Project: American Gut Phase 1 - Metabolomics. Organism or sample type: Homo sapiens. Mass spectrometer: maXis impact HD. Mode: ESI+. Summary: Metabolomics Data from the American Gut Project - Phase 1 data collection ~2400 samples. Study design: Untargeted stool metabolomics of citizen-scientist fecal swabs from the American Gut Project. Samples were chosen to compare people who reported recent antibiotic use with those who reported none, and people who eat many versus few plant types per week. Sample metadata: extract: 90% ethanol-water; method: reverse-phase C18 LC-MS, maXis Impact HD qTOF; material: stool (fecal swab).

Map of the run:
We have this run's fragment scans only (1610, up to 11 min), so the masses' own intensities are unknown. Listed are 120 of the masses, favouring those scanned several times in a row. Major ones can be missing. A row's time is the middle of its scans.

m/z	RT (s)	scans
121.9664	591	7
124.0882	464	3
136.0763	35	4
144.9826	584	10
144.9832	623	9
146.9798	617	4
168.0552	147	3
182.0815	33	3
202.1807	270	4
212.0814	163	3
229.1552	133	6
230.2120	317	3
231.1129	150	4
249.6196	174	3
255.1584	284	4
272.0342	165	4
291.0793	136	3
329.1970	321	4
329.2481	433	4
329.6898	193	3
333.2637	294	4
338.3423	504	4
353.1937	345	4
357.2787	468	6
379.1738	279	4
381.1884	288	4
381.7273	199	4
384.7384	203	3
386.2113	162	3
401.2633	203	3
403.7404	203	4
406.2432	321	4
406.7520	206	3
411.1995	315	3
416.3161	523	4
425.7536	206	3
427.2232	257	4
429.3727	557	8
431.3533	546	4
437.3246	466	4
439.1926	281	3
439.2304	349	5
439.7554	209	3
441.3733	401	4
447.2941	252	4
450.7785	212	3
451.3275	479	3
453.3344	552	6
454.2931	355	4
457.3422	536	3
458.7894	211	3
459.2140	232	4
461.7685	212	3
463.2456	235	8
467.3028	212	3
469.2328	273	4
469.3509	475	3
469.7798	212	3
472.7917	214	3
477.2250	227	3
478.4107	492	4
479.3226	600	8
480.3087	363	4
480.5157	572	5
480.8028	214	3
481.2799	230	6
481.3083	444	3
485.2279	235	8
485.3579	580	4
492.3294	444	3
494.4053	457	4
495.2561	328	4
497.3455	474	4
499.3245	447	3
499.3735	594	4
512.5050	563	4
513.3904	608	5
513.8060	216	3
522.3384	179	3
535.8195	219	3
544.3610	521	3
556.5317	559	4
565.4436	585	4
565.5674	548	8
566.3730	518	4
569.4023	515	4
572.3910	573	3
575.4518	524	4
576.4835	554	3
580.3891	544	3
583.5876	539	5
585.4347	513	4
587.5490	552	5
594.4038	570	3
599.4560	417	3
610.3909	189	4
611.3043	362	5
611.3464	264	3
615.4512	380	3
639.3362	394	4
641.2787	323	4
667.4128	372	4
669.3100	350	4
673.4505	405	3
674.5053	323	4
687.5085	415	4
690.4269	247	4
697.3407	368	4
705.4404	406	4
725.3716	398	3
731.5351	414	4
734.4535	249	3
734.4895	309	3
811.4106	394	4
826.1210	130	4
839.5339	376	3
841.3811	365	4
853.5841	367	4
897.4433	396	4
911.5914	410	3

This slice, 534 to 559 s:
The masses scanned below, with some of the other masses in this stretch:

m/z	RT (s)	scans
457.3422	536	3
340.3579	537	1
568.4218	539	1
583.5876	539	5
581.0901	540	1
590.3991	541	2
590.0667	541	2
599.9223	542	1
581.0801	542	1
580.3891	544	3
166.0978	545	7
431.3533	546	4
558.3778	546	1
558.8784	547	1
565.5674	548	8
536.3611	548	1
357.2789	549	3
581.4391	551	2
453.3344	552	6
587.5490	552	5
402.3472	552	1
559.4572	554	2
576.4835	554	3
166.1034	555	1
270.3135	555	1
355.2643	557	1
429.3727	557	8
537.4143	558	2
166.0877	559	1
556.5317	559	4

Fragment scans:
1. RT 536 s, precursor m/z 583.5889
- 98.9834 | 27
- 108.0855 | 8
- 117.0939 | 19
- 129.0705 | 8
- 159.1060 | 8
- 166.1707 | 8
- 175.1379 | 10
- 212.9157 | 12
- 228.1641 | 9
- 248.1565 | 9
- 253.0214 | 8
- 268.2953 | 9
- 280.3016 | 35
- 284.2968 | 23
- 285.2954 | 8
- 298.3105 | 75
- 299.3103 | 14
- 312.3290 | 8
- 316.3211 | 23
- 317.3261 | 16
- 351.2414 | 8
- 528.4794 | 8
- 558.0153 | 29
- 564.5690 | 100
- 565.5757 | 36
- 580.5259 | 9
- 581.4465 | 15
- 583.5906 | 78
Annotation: Losses from the precursor: H2O to 565.5757. By mass alone: 129.0705 C10H9+. Formula: undetermined. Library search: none.

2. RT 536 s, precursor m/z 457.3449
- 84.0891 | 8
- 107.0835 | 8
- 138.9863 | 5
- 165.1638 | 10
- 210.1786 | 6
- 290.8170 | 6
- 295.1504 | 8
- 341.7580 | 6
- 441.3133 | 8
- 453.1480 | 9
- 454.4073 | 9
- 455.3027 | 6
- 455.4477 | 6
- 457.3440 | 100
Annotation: Tentative composition C28H45N2O3+. This scan alone may not settle the call.

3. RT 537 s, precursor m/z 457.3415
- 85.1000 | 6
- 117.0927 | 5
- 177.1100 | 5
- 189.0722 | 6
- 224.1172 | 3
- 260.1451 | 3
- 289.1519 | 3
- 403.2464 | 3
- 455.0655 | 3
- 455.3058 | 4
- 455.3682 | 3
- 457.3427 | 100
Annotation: Tentative composition C28H45N2O3+. This scan alone may not settle the call.

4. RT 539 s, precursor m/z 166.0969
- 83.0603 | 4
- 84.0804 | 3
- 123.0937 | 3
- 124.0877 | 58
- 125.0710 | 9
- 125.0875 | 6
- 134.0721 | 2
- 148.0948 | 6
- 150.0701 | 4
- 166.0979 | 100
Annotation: Composition C8H12N3O+; not identified further. This scan alone may not settle the call.

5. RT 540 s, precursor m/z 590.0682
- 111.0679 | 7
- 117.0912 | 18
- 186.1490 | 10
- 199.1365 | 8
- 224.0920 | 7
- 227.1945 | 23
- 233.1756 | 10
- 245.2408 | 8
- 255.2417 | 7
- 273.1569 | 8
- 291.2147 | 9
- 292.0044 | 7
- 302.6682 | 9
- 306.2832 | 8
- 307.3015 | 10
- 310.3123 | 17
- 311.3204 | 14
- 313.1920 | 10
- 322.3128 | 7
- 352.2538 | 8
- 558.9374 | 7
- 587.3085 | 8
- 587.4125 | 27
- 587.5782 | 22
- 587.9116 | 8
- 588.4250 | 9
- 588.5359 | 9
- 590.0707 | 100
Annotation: Likely inorganic or metal-containing ion. This scan alone may not settle the call.

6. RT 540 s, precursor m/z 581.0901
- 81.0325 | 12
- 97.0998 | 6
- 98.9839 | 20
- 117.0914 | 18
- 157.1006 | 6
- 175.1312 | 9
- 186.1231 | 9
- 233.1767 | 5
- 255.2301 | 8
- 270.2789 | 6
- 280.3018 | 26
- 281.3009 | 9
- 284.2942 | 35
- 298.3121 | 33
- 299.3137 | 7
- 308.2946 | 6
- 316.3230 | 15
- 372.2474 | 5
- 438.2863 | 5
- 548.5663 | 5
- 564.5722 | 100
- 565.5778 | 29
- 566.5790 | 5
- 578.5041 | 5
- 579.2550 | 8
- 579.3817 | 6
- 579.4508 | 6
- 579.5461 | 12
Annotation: By mass alone: 157.1006 C12H13+, 117.0914 C6H13O2+. Formula: undetermined. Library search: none.

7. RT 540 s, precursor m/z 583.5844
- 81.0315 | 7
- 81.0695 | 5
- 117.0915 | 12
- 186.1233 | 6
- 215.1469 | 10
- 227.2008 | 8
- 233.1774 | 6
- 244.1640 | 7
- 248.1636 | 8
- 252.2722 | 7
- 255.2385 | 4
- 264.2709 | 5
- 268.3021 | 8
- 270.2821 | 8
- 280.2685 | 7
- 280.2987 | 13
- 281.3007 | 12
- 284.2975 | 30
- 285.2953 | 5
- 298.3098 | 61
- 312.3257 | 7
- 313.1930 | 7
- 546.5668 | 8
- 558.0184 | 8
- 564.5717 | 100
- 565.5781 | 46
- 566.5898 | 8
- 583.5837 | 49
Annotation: By mass alone: 117.0915 C6H13O2+, 81.0695 C6H9+. Formula: undetermined. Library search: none.

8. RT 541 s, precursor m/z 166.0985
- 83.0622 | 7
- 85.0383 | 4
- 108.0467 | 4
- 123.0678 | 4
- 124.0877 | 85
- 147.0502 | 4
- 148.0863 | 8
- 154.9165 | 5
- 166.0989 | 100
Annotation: Losses from the precursor: C2H2O to 124.0877. By mass alone: 148.0863 C8H10N3+. Formula: undetermined. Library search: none.

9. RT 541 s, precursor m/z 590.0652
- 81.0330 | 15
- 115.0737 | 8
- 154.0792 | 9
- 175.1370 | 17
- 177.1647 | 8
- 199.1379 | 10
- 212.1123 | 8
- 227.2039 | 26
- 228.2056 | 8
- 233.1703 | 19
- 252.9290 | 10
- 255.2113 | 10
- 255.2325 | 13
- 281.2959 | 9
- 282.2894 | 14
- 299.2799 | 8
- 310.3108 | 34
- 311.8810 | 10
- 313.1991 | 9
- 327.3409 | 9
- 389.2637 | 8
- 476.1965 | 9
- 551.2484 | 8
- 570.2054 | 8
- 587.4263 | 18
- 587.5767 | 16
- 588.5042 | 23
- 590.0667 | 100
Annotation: Likely inorganic or metal-containing ion. This scan alone may not settle the call.

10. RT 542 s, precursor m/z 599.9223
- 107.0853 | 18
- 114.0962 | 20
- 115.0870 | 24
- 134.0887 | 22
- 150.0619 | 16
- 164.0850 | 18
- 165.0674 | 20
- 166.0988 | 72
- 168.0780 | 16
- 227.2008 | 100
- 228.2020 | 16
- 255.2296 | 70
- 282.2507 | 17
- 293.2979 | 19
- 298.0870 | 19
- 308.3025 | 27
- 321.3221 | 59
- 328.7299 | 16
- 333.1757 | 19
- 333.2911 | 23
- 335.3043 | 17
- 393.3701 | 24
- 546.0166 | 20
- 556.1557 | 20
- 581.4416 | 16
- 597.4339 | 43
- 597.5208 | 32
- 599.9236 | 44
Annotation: By mass alone: 115.0870 C5H11N2O+, 107.0853 C8H11+. Formula: undetermined. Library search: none.

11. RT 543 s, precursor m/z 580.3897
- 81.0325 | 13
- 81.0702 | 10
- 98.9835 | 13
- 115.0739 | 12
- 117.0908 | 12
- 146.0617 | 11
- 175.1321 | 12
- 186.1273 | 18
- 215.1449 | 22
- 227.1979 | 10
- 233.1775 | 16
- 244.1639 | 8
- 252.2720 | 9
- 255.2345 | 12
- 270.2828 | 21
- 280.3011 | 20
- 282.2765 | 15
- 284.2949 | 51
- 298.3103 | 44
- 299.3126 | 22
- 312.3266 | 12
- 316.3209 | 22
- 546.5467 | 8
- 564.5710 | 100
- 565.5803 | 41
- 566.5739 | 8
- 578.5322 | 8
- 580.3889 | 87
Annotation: By mass alone: 81.0702 C6H9+. Formula: undetermined. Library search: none.

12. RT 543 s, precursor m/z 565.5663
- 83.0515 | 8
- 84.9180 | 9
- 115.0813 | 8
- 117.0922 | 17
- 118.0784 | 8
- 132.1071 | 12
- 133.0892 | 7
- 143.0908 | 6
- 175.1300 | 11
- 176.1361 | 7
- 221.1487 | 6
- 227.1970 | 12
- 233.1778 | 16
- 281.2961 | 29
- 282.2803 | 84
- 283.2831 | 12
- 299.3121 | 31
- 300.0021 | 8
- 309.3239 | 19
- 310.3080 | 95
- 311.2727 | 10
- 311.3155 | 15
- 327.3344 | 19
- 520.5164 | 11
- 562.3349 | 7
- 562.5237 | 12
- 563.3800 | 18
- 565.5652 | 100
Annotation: Tentative composition C36H73N2O2+.
Peak assignments: 281.2961 C18H37N2+; 282.2803 C18H36NO+; 309.3239 C20H41N2+; 310.3080 C20H40NO+; 327.3344 C20H43N2O+; 565.5652 precursor
Structure candidates for C36H72N2O2 [M+H]+, most likely first: N-[2-(hexadecanoylamino)ethyl]octadecanamide, CCCCCCCCCCCCCCCCCC(=O)NCCNC(=O)CCCCCCCCCCCCCCC (0.37); N-[4-(hexadecanoylamino)butyl]hexadecanamide, CCCCCCCCCCCCCCCC(=O)NCCCCNC(=O)CCCCCCCCCCCCCCC (0.06); something else (0.57)

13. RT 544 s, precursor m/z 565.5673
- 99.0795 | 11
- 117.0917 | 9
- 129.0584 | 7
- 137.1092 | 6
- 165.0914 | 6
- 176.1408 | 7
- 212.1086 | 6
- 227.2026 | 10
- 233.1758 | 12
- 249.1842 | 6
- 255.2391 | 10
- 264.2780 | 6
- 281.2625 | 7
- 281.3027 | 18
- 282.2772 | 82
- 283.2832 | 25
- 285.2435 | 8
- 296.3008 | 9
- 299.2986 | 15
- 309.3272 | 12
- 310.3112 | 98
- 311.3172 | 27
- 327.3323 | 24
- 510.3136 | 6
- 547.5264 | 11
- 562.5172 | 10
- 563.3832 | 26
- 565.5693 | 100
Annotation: Tentative composition C36H73N2O2+.
Peak assignments: 99.0795 C6H11O+; 117.0917 C6H13O2+; 165.0914 C10H13O2+; 249.1842 C16H25O2+; 282.2772 C18H36NO+; 309.3272 C20H41N2+; 310.3112 C20H40NO+; 565.5693 precursor
Structure candidates for C36H72N2O2 [M+H]+, most likely first: N-[2-(hexadecanoylamino)ethyl]octadecanamide, CCCCCCCCCCCCCCCCCC(=O)NCCNC(=O)CCCCCCCCCCCCCCC (0.20); N-[4-(hexadecanoylamino)butyl]hexadecanamide, CCCCCCCCCCCCCCCC(=O)NCCCCNC(=O)CCCCCCCCCCCCCCC (0.17); something else (0.63)

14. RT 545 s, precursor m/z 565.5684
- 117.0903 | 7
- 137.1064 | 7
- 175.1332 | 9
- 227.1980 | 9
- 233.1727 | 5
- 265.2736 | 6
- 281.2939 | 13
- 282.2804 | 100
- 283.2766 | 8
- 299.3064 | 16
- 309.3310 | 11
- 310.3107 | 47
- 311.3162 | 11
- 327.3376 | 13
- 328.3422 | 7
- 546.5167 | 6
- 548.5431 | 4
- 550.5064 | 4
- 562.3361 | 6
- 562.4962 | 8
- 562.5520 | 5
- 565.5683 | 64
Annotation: Tentative composition C36H73N2O2+. This scan alone may not settle the call.

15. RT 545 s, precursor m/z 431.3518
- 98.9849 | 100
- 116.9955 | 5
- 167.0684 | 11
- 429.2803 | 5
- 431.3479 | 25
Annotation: Tentative composition C28H47O3+. This scan alone may not settle the call. Much of the strong signal is not assigned to this ion.

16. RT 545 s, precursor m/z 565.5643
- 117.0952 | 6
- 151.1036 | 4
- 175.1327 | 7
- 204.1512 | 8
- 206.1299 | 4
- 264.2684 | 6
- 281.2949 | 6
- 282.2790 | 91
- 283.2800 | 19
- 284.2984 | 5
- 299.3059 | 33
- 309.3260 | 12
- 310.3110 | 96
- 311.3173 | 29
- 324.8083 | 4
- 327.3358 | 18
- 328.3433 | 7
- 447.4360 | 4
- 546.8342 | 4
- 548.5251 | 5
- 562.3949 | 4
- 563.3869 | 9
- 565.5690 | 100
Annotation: [M+H]+ of C36H72N2O2; probably N-[2-(hexadecanoylamino)ethyl]octadecanamide, CCCCCCCCCCCCCCCCCC(=O)NCCNC(=O)CCCCCCCCCCCCCCC or a near isomer.
Peak assignments: 264.2684 C18H34N+; 281.2949 C18H37N2+; 282.2790 C18H36NO+; 299.3059 C18H39N2O+; 309.3260 C20H41N2+; 310.3110 C20H40NO+; 327.3358 C20H43N2O+; 565.5690 precursor

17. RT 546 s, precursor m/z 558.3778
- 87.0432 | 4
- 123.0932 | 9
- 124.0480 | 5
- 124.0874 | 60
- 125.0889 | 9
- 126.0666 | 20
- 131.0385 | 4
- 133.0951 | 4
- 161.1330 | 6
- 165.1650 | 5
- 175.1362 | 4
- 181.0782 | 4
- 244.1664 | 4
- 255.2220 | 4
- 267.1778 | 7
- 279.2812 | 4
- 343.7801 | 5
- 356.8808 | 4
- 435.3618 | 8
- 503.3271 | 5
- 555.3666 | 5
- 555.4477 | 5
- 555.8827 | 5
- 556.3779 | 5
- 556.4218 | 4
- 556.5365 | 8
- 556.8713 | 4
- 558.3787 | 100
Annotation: By mass alone: 161.1330 C12H17+, 87.0432 C4H7O2+. Formula: undetermined. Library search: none.

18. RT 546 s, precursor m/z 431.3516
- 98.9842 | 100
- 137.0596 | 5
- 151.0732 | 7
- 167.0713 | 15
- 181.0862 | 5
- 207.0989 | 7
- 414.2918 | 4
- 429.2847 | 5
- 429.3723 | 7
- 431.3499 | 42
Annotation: Tentative composition C28H47O3+. This scan alone may not settle the call. Much of the strong signal is not assigned to this ion.

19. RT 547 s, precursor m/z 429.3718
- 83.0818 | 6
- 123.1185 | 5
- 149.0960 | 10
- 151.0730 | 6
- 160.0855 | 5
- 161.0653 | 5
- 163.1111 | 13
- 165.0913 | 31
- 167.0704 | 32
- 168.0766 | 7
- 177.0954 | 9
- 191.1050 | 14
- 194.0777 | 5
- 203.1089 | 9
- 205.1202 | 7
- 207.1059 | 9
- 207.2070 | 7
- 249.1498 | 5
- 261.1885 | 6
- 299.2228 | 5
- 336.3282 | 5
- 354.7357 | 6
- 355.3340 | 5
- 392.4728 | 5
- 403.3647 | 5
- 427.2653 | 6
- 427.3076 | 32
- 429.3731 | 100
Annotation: Tentative composition C29H49O2+.

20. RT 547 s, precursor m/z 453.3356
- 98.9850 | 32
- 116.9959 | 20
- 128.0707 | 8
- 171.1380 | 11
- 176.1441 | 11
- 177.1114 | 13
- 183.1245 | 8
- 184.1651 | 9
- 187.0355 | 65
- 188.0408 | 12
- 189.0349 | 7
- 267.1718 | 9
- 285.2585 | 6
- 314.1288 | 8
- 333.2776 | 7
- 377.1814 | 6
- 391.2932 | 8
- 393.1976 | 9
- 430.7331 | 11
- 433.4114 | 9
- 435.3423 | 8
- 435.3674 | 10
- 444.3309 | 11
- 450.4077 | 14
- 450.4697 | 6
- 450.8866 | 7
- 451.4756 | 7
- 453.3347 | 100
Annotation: Tentative composition C30H45O3+. This scan alone may not settle the call. Much of the strong signal is not assigned to this ion.

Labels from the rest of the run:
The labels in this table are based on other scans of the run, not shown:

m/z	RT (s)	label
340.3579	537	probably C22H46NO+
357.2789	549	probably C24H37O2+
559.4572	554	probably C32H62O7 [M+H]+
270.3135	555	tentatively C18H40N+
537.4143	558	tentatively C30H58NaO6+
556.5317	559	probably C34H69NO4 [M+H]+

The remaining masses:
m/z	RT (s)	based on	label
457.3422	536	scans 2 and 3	tentatively C28H45N2O3+
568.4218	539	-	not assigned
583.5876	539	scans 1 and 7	not assigned
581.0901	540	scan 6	not assigned
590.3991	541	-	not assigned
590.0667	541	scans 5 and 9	probably an inorganic or metal-containing ion
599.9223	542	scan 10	not assigned
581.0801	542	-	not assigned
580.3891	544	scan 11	not assigned
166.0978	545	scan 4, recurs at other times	probably C8H12N3O+ (perhaps background, or a peak's tail)
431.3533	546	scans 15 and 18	tentatively C28H47O3+ (the spectrum may be mixed)
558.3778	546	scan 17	not assigned
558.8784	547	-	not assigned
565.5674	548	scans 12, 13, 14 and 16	likely N-[2-(hexadecanoylamino)ethyl]octadecanamide or an isomer, C36H72N2O2 [M+H]+, usually a lab contaminant
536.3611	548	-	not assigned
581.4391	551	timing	probably [M+Na]+ of the molecule that gives 559.4572 (C32H62O7)
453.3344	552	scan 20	tentatively C30H45O3+ (the spectrum may be mixed)
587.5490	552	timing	probably [M+Na]+ of the molecule that gives 565.5674 (likely N-[2-(hexadecanoylamino)ethyl]octadecanamide or an isomer), usually a lab contaminant
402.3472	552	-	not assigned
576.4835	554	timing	probably [M+NH4]+ of the molecule that gives 559.4572 (C32H62O7)
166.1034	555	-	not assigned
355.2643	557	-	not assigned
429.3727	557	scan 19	tentatively C29H49O2+
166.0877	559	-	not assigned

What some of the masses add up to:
- At 548 s, 2 masses probably come from one molecule, likely N-[2-(hexadecanoylamino)ethyl]octadecanamide or an isomer (C36H72N2O2), usually a lab contaminant: 565.5674 [M+H]+ and 587.5490 [M+Na]+.
- At 554 s, 3 masses probably come from one molecule, C32H62O7: 559.4572 [M+H]+, 581.4391 [M+Na]+ and 576.4835 [M+NH4]+.